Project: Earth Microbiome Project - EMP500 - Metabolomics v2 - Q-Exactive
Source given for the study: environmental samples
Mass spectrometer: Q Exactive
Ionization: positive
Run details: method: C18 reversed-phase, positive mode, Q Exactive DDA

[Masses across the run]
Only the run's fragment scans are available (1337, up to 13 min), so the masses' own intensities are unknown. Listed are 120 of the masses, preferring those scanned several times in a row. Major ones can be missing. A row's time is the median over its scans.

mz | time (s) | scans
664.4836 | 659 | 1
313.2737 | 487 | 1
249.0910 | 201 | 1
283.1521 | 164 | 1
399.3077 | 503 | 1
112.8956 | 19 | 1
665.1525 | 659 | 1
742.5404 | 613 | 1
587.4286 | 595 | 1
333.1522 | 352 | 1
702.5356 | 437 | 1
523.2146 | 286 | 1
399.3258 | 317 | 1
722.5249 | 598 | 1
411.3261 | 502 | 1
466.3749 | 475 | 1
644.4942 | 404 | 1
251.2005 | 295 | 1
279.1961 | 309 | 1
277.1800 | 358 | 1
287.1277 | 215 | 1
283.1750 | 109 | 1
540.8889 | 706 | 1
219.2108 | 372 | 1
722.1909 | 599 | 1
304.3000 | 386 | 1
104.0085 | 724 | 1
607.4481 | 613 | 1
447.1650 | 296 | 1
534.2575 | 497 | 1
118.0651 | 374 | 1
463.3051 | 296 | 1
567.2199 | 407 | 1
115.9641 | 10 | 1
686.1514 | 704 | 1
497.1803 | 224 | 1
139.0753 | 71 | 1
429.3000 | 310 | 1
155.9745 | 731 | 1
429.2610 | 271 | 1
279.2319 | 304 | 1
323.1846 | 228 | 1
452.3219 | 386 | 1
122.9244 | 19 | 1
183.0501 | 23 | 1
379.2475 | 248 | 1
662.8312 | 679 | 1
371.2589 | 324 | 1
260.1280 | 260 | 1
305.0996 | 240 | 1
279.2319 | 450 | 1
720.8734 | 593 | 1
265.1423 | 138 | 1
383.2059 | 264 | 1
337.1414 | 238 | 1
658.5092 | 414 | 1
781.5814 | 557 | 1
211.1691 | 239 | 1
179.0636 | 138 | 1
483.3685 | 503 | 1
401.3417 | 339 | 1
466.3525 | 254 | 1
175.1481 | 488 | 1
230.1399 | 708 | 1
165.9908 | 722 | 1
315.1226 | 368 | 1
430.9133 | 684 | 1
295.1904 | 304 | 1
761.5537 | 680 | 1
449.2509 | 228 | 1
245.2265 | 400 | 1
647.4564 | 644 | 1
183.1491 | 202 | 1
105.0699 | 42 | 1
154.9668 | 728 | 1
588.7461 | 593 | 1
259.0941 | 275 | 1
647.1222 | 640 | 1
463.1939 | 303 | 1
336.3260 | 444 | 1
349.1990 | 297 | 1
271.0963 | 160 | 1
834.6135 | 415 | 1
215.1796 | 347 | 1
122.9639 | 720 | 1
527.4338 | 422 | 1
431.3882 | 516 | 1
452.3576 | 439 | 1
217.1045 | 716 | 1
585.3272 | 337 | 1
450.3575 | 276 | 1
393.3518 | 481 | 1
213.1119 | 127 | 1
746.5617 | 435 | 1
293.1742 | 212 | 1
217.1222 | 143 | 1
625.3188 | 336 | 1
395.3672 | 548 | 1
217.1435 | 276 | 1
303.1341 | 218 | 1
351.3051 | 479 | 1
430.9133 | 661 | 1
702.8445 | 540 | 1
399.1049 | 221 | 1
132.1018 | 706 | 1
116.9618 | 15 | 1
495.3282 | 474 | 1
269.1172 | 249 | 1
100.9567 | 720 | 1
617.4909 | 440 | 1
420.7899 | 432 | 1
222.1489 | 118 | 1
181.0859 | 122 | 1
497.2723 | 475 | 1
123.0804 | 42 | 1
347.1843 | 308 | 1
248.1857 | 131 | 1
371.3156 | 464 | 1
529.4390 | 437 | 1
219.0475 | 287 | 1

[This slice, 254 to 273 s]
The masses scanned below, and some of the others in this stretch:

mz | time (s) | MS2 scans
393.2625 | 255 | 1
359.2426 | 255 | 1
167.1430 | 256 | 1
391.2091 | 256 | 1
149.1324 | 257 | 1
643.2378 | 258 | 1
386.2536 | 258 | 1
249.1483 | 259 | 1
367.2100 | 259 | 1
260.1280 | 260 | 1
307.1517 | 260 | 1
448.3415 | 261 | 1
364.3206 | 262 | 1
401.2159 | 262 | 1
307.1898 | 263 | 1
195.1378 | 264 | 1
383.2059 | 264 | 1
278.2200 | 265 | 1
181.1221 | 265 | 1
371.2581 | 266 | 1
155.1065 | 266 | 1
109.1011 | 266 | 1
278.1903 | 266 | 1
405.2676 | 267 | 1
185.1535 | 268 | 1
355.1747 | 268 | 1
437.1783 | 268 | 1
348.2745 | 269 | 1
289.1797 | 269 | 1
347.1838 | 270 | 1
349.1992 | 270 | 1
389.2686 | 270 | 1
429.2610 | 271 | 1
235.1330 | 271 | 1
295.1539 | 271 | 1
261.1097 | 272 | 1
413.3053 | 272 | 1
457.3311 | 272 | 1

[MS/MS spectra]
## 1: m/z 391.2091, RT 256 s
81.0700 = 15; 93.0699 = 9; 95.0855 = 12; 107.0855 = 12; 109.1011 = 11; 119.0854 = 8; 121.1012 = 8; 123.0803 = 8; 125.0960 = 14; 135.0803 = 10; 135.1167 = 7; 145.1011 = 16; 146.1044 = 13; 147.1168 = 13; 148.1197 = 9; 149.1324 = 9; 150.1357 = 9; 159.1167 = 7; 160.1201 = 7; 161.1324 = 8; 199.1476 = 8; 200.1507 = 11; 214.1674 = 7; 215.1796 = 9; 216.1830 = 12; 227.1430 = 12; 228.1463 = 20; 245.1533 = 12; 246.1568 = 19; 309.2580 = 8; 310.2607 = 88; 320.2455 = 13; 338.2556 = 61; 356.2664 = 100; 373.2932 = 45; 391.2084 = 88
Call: Tentative composition C20H32NaO6+. This scan alone may not settle the call. Much of the strong signal is not assigned to this ion.

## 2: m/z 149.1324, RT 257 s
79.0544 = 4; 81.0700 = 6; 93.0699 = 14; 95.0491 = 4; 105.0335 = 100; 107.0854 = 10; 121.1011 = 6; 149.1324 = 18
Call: The ion is C11H17+.

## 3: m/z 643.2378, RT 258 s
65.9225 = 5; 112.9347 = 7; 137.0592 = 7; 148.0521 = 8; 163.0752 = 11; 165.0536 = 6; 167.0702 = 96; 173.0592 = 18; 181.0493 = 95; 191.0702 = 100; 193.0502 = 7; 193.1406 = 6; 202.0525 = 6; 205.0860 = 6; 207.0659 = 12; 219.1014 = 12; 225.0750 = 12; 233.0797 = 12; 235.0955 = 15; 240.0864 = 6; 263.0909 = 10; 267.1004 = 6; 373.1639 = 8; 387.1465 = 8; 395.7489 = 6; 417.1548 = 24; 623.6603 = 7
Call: Level 3: C33H38O13 | [M+H]+ | HDPP-syringaresinol or isomer | COc1cc(C(=O)C(CO)Oc2c(OC)cc(C3OCC4C(c5cc(OC)c(O)c(OC)c5)OCC34)cc2OC)cc(OC)c1O.
Assigned peaks: 137.0592 C8H9O2+; 163.0752 C10H11O2+; 167.0702 C9H11O3+; 173.0592 C11H9O2+; 181.0493 C9H9O4+; 191.0702 C11H11O3+; 205.0860 C12H13O3+; 207.0659 C11H11O4+; 219.1014 C13H15O3+; 225.0750 C11H13O5+; 235.0955 C13H15O4+; 263.0909 C14H15O5+; 417.1548 C22H25O8+

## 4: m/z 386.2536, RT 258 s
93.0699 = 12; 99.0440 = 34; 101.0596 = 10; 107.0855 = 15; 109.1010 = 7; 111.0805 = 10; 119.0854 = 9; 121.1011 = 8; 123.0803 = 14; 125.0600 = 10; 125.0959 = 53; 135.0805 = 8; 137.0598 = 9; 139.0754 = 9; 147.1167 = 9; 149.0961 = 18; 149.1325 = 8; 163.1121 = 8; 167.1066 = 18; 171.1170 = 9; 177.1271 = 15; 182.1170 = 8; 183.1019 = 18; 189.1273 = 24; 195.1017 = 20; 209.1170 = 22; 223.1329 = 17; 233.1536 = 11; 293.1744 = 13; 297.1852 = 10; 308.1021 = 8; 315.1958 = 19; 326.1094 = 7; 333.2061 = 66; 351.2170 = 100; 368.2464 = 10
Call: Tentative composition C20H36NO6+. (p = 0.85).
Assigned peaks: 93.0699 C7H9+; 99.0440 C5H7O2+; 101.0596 C5H9O2+; 107.0855 C8H11+; 109.1010 C8H13+; 111.0805 C7H11O+; 119.0854 C9H11+; 121.1011 C9H13+; 123.0803 C8H11O+; 125.0600 C7H9O2+; 125.0959 C8H13O+; 135.0805 C9H11O+; 137.0598 C8H9O2+; 139.0754 C8H11O2+; 147.1167 C11H15+; 149.0961 C10H13O+; 149.1325 C11H17+; 163.1121 C11H15O+; 167.1066 C10H15O2+; 171.1170 C13H15+; 177.1271 C12H17O+; 182.1170 C10H16NO2+; 183.1019 C10H15O3+; 189.1273 C13H17O+; 195.1017 C11H15O3+; 209.1170 C12H17O3+; 223.1329 C13H19O3+; 293.1744 C17H25O4+; 297.1852 C20H25O2+; 315.1958 C20H27O3+; 333.2061 C20H29O4+ (loss of 2 H2O + NH3); 351.2170 C20H31O5+ (loss of H2O + NH3)

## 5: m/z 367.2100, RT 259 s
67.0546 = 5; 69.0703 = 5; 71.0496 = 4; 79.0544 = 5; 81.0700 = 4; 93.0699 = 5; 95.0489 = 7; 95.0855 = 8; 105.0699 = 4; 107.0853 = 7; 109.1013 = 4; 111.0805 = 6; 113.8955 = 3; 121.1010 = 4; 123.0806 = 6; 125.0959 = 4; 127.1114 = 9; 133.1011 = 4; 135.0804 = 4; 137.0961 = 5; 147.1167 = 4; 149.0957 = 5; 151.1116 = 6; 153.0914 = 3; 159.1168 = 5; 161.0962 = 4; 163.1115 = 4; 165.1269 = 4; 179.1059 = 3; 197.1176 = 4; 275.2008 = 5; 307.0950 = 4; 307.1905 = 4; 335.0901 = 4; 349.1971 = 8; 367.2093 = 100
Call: Tentative composition C20H31O6+. This ion alone may not settle the call. (p = 0.83).
Assigned peaks: 67.0546 C5H7+; 69.0703 C5H9+; 71.0496 C4H7O+; 79.0544 C6H7+; 81.0700 C6H9+; 93.0699 C7H9+; 95.0489 C6H7O+; 95.0855 C7H11+; 105.0699 C8H9+; 107.0853 C8H11+; 109.1013 C8H13+; 111.0805 C7H11O+; 121.1010 C9H13+; 123.0806 C8H11O+; 125.0959 C8H13O+; 127.1114 C8H15O+; 133.1011 C10H13+; 135.0804 C9H11O+; 137.0961 C9H13O+; 147.1167 C11H15+; 149.0957 C10H13O+; 151.1116 C10H15O+; 153.0914 C9H13O2+; 159.1168 C12H15+; 161.0962 C11H13O+; 163.1115 C11H15O+; 165.1269 C11H17O+; 179.1059 C11H15O2+; 197.1176 C11H17O3+; 275.2008 C18H27O2+ (loss of C2H4O4); 307.1905 C18H27O4+ (loss of C2H4O2); 367.2093 precursor

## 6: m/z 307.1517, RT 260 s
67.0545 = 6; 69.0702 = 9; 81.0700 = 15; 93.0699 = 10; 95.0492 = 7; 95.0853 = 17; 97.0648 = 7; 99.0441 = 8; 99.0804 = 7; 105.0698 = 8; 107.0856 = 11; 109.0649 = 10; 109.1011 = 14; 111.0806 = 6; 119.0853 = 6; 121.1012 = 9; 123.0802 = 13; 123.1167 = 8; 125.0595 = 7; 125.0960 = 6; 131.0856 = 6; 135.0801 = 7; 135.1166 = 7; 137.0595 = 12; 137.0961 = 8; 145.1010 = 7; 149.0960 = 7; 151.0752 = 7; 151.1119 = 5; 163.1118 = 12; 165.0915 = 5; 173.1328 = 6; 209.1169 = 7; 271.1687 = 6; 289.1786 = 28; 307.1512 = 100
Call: C15H24NaO5+; most likely C15H24O5 as [M+Na]+. No structure assigned. (p = 0.91).
Assigned peaks: 67.0545 C5H7+; 69.0702 C5H9+; 81.0700 C6H9+; 93.0699 C7H9+; 95.0492 C6H7O+; 95.0853 C7H11+; 97.0648 C6H9O+; 99.0441 C5H7O2+; 99.0804 C6H11O+; 105.0698 C8H9+; 107.0856 C8H11+; 109.0649 C7H9O+; 109.1011 C8H13+; 111.0806 C7H11O+; 119.0853 C9H11+; 121.1012 C9H13+; 123.0802 C8H11O+; 123.1167 C9H15+; 125.0595 C7H9O2+; 125.0960 C8H13O+; 131.0856 C10H11+; 135.0801 C9H11O+; 135.1166 C10H15+; 137.0595 C8H9O2+; 137.0961 C9H13O+; 145.1010 C11H13+; 149.0960 C10H13O+; 151.0752 C9H11O2+; 151.1119 C10H15O+; 163.1118 C11H15O+; 165.0915 C10H13O2+; 173.1328 C13H17+; 209.1169 C12H17O3+ (loss of C3H7NaO2); 307.1512 precursor
Ranked candidates for C15H24O5 [M+Na]+: 0.10 CC1CCC2C(C)C(O)OC3OCC4(C)CC1C32OO4; 0.07 CC1CCC2C(C)CCC3C(C)C(=O)OC(O1)C23OO; 0.83 other

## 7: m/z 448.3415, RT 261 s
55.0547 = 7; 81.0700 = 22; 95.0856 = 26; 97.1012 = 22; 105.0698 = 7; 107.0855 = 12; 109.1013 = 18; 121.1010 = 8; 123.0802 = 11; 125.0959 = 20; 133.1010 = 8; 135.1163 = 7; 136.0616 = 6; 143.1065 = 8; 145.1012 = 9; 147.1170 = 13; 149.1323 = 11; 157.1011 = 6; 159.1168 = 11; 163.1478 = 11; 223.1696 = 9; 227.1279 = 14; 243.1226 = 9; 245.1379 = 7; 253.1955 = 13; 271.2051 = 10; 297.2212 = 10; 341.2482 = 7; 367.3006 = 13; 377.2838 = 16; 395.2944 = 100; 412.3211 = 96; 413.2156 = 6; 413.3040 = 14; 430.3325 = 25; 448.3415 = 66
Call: The ion is C27H46NO4+. (p = 0.92).
Assigned peaks: 55.0547 C4H7+; 81.0700 C6H9+; 95.0856 C7H11+; 97.1012 C7H13+; 105.0698 C8H9+; 107.0855 C8H11+; 109.1013 C8H13+; 121.1010 C9H13+; 123.0802 C8H11O+; 125.0959 C8H13O+; 133.1010 C10H13+; 135.1163 C10H15+; 143.1065 C8H15O2+; 145.1012 C11H13+; 147.1170 C11H15+; 149.1323 C11H17+; 157.1011 C12H13+; 159.1168 C12H15+; 163.1478 C12H19+; 223.1696 C14H23O2+; 227.1279 C12H19O4+; 271.2051 C19H27O+; 367.3006 C26H39O+; 377.2838 C27H37O+; 395.2944 C27H39O2+ (loss of 2 H2O + NH3); 412.3211 C27H42NO2+ (loss of 2 H2O); 413.3040 C27H41O3+ (loss of H2O + NH3); 430.3325 C27H44NO3+ (loss of H2O); 448.3415 precursor

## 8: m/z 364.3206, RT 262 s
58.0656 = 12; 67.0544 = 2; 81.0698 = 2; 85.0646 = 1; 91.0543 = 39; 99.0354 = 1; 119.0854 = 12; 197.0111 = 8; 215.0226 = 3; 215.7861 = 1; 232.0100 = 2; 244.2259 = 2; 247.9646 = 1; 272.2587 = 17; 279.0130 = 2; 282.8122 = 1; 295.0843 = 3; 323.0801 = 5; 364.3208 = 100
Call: C23H42NO2+; most likely C23H42NO2 as [M]+. No structure assigned. (p = 0.87). Class: Benzene and substituted derivatives.
Assigned peaks: 58.0656 C3H8N+; 81.0698 C6H9+; 91.0543 C7H7+; 119.0854 C9H11+; 272.2587 C16H34NO2+ (loss of C7H8); 364.3208 precursor
Ranked candidates for C23H42NO2 [M]+: 0.21 benzoxonium chloride, CCCCCCCCCCCC[N+](CCO)(CCO)Cc1ccccc1; 0.14 C[N+](C)(CCCCCCCCCCCCC(O)CO)Cc1ccccc1 (in silico); 0.65 other

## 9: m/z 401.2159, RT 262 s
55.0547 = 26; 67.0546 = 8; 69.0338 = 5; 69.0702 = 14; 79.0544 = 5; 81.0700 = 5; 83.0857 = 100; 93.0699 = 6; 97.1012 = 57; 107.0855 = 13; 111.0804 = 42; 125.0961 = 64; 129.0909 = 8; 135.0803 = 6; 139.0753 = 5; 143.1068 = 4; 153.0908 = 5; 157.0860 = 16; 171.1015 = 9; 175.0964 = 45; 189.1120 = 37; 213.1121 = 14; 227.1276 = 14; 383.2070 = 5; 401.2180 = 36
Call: Tentative composition C20H33O8+. (p = 0.70).
Assigned peaks: 55.0547 C4H7+; 67.0546 C5H7+; 69.0338 C4H5O+; 69.0702 C5H9+; 79.0544 C6H7+; 81.0700 C6H9+; 83.0857 C6H11+; 93.0699 C7H9+; 97.1012 C7H13+; 107.0855 C8H11+; 111.0804 C7H11O+; 125.0961 C8H13O+; 129.0909 C7H13O2+; 135.0803 C9H11O+; 139.0753 C8H11O2+; 153.0908 C9H13O2+; 157.0860 C8H13O3+; 171.1015 C9H15O3+; 175.0964 C8H15O4+; 189.1120 C9H17O4+; 213.1121 C11H17O4+; 227.1276 C12H19O4+; 383.2070 C20H31O7+ (loss of H2O); 401.2180 precursor

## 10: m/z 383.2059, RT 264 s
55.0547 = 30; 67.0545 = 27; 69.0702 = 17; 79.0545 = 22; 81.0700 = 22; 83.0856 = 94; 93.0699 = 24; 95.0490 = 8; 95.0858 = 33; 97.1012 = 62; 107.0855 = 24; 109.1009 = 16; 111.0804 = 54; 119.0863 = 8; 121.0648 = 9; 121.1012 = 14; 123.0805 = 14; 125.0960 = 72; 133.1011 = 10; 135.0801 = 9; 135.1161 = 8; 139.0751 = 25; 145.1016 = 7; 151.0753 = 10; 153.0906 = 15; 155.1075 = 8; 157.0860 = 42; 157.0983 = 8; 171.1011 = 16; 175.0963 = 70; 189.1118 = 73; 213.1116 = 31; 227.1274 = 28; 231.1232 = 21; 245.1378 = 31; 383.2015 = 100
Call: Formula candidates: C20H31O7+, score 0.82. If right, neutral C20H30O7, [M+H]+. If C20H31O7+: assigned ions: 245.1378 C12H21O5+, 231.1232 C11H19O5+, 227.1274 C12H19O4+, 213.1116 C11H17O4+, 189.1118 C9H17O4+, 175.0963 C8H15O4+, 171.1011 C9H15O3+, 157.0860 C8H13O3+, 155.1075 C9H15O2+, 153.0906 C9H13O2+, 151.0753 C9H11O2+, 145.1016 C11H13+, 139.0751 C8H11O2+, 135.1161 C10H15+, 135.0801 C9H11O+, 133.1011 C10H13+, 125.0960 C8H13O+, 123.0805 C8H11O+, 121.1012 C9H13+, 121.0648 C8H9O+, 119.0863 C9H11+, 111.0804 C7H11O+, 109.1009 C8H13+, 107.0855 C8H11+, 97.1012 C7H13+, 95.0858 C7H11+, 95.0490 C6H7O+, 93.0699 C7H9+, 83.0856 C6H11+, 81.0700 C6H9+, 79.0545 C6H7+, 69.0702 C5H9+, 67.0545 C5H7+, 55.0547 C4H7+. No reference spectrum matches.

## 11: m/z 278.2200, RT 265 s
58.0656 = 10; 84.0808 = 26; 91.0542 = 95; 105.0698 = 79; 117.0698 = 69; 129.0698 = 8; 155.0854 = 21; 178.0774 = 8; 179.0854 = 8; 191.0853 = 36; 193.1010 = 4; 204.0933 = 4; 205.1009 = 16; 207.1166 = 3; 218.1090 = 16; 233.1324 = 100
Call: By mass alone: 84.0808 C5H10N+, 58.0656 C3H8N+. Commonly read as 84.0808 (lysine or pipecolate immonium), though other structures fit. No formula scored well. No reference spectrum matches.

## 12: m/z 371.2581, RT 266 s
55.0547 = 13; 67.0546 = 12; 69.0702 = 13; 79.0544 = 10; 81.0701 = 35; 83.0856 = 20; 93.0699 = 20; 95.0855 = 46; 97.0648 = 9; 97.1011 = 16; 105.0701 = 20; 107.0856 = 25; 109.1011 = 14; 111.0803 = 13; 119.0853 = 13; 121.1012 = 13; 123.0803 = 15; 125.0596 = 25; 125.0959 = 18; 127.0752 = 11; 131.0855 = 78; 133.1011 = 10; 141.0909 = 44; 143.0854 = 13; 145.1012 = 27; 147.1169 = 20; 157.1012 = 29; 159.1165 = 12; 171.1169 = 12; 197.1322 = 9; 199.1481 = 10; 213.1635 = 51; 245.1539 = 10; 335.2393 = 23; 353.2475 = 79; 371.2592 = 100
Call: The ion is C24H35O3+. (p = 0.97). Class: Steroids and steroid derivatives. This scan alone may not settle the call.
Assigned peaks: 55.0547 C4H7+; 67.0546 C5H7+; 69.0702 C5H9+; 79.0544 C6H7+; 81.0701 C6H9+; 83.0856 C6H11+; 93.0699 C7H9+; 95.0855 C7H11+; 97.0648 C6H9O+; 97.1011 C7H13+; 105.0701 C8H9+; 107.0856 C8H11+; 109.1011 C8H13+; 111.0803 C7H11O+; 119.0853 C9H11+; 121.1012 C9H13+; 123.0803 C8H11O+; 125.0596 C7H9O2+; 125.0959 C8H13O+; 127.0752 C7H11O2+; 131.0855 C10H11+; 133.1011 C10H13+; 141.0909 C8H13O2+; 143.0854 C11H11+; 145.1012 C11H13+; 147.1169 C11H15+; 157.1012 C12H13+; 159.1165 C12H15+; 171.1169 C13H15+; 197.1322 C15H17+; 199.1481 C15H19+; 213.1635 C16H21+; 245.1539 C16H21O2+; 353.2475 C24H33O2+ (loss of H2O); 371.2592 precursor

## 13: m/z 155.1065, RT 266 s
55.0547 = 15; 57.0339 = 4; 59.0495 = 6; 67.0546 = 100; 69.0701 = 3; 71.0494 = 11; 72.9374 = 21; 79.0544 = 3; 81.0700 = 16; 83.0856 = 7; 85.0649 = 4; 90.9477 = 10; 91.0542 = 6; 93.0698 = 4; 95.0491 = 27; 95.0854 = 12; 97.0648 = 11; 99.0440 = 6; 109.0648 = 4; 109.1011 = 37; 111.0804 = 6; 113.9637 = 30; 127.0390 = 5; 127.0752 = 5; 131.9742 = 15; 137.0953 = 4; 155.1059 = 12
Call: C9H15O2+; most likely C9H14O2 as [M+H]+. No structure assigned. (p = 0.90).
Assigned peaks: 55.0547 C4H7+; 59.0495 C3H7O+ (loss of C6H8O); 67.0546 C5H7+ (loss of C4H8O2); 71.0494 C4H7O+ (loss of C5H8O); 81.0700 C6H9+ (loss of C3H6O2); 83.0856 C6H11+ (loss of C3H4O2); 91.0542 C7H7+; 93.0698 C7H9+ (loss of C2H6O2); 95.0491 C6H7O+ (loss of C3H8O); 95.0854 C7H11+ (loss of C2H4O2); 97.0648 C6H9O+ (loss of C3H6O); 99.0440 C5H7O2+ (loss of C4H8); 109.1011 C8H13+ (loss of CH2O2); 111.0804 C7H11O+ (loss of C2H4O); 127.0752 C7H11O2+ (loss of C2H4); 155.1059 precursor

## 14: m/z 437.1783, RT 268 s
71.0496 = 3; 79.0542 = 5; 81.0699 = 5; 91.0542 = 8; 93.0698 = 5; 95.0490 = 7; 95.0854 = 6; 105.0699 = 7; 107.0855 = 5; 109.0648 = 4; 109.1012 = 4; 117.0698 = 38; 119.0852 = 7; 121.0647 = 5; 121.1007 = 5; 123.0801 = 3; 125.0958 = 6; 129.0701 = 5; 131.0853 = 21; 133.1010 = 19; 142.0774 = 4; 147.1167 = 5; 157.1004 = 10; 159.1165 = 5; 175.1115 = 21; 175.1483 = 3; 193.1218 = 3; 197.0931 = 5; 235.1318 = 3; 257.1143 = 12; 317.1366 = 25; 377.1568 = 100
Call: Precursor loses C2H4O2 to 377.1568, C6H12O6 to 257.1143. By mass alone: 147.1167 C11H15+, 133.1010 C10H13+, 131.0853 C10H11+, 125.0958 C8H13O+, 121.1007 C9H13+, 119.0852 C9H11+, 117.0698 C9H9+, 107.0855 C8H11+, 105.0699 C8H9+, 95.0854 C7H11+, 95.0490 C6H7O+, 93.0698 C7H9+, 91.0542 C7H7+, 81.0699 C6H9+. Formula candidates: C20H30NaO9+, score 0.38. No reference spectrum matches.

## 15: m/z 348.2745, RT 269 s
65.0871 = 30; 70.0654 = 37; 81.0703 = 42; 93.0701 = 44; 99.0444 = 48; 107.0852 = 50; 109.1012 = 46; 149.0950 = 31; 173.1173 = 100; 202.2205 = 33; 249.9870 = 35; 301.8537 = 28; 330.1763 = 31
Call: Tentative composition C18H38NO5+. (p = 0.70).
Assigned peaks: 81.0703 C6H9+; 93.0701 C7H9+; 99.0444 C5H7O2+; 107.0852 C8H11+; 109.1012 C8H13+; 173.1173 C9H17O3+

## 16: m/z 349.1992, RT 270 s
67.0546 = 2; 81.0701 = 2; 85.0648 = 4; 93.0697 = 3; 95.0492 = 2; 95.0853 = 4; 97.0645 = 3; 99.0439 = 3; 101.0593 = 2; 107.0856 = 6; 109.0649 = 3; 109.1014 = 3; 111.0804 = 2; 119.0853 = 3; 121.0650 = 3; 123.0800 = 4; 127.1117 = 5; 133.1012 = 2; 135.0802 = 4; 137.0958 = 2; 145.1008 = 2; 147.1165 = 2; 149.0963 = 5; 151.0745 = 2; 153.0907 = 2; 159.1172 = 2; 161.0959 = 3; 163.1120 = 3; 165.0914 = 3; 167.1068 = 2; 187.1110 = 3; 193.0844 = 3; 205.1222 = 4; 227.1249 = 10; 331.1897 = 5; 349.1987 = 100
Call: Tentative composition C18H30NaO5+. The call may need more than this one scan. (p = 0.59).
Assigned peaks: 67.0546 C5H7+; 81.0701 C6H9+; 85.0648 C5H9O+; 93.0697 C7H9+; 95.0492 C6H7O+; 95.0853 C7H11+; 97.0645 C6H9O+; 99.0439 C5H7O2+; 101.0593 C5H9O2+; 107.0856 C8H11+; 109.0649 C7H9O+; 109.1014 C8H13+; 111.0804 C7H11O+; 119.0853 C9H11+; 121.0650 C8H9O+; 123.0800 C8H11O+; 127.1117 C8H15O+; 133.1012 C10H13+; 135.0802 C9H11O+; 137.0958 C9H13O+; 145.1008 C11H13+; 147.1165 C11H15+; 149.0963 C10H13O+; 151.0745 C9H11O2+; 153.0907 C9H13O2+; 159.1172 C12H15+; 161.0959 C11H13O+; 163.1120 C11H15O+; 165.0914 C10H13O2+; 167.1068 C10H15O2+; 187.1110 C13H15O+; 193.0844 C9H14NaO3+; 205.1222 C13H17O2+; 227.1249 C10H20NaO4+; 349.1987 precursor

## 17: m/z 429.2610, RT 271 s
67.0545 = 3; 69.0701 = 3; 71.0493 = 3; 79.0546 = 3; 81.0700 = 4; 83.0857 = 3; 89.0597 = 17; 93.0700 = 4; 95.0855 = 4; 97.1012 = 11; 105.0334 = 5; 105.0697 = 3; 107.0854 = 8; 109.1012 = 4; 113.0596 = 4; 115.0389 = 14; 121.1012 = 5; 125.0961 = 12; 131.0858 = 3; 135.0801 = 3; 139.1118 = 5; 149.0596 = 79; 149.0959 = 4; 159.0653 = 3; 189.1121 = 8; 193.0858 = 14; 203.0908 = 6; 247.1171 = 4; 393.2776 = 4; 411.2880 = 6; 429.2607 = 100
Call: C24H38NaO5+; most likely C24H38O5 as [M+Na]+. No structure assigned. This scan alone may not settle the call. (p = 0.81).
Assigned peaks: 81.0700 C6H9+; 83.0857 C6H11+; 93.0700 C7H9+; 95.0855 C7H11+; 97.1012 C7H13+; 105.0334 C7H5O+; 107.0854 C8H11+; 109.1012 C8H13+; 113.0596 C6H9O2+; 115.0389 C5H7O3+; 121.1012 C9H13+; 125.0961 C8H13O+; 139.1118 C9H15O+; 149.0596 C9H9O2+; 149.0959 C10H13O+; 159.0653 C7H11O4+; 189.1121 C9H17O4+; 193.0858 C11H13O3+; 203.0908 C9H15O5+; 429.2607 precursor
Ranked candidates for C24H38O5 [M+Na]+: 0.19 3-Dehydrocholic acid, CC(CCC(=O)O)C1CCC2C3C(O)CC4CC(=O)CCC4(C)C3CC(O)C12C; 0.04 3alpha,6beta,7beta-Trihydroxy-5beta-chol-22-en-24-oic Acid, CC(C=CC(=O)O)C1CCC2C3C(O)C(O)C4CC(O)CCC4(C)C3CCC12C; 0.77 other

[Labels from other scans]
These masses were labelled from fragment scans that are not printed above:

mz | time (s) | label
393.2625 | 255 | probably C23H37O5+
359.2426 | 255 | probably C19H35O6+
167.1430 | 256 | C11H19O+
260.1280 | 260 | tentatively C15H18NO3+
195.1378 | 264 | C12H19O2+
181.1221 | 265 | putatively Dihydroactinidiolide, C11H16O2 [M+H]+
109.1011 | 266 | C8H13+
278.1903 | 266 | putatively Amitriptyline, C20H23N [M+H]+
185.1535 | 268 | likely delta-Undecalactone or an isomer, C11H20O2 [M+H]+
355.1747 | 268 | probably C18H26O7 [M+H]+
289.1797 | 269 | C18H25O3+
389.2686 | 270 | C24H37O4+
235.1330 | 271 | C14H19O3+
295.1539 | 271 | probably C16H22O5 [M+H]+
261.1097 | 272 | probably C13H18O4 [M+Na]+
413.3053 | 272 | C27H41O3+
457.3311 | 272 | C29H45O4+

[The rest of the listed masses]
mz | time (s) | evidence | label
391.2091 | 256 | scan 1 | tentatively C20H32NaO6+ (the spectrum may be mixed)
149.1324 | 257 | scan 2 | probably C11H17+
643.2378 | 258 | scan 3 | tentatively HDPP-syringaresinol or an isomer, C33H38O13 [M+H]+
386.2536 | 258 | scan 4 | tentatively C20H36NO6+
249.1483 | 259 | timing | probably [M+H-2H2O]+ of the molecule that gives 307.1517 (C15H24O5)
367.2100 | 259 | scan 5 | tentatively C20H31O6+
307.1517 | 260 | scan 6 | probably C15H24O5 [M+Na]+
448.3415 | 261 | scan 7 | C27H46NO4+
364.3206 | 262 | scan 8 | probably C23H42NO2 [M]+
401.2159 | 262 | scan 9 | tentatively C20H33O8+
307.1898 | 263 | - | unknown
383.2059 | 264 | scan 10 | unknown
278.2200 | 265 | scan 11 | unknown
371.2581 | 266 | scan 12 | probably C24H35O3+
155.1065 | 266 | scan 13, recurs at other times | probably C9H14O2 [M+H]+ (perhaps background, or a peak's tail)
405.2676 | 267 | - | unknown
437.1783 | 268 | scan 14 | unknown
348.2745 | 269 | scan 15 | tentatively C18H38NO5+
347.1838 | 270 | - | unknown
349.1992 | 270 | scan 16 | tentatively C18H30NaO5+
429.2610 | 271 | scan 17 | probably C24H38O5 [M+Na]+

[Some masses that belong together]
- At 260 s, 2 masses probably come from one molecule, C15H24O5: 307.1517 [M+Na]+ and 249.1483 [M+H-2H2O]+.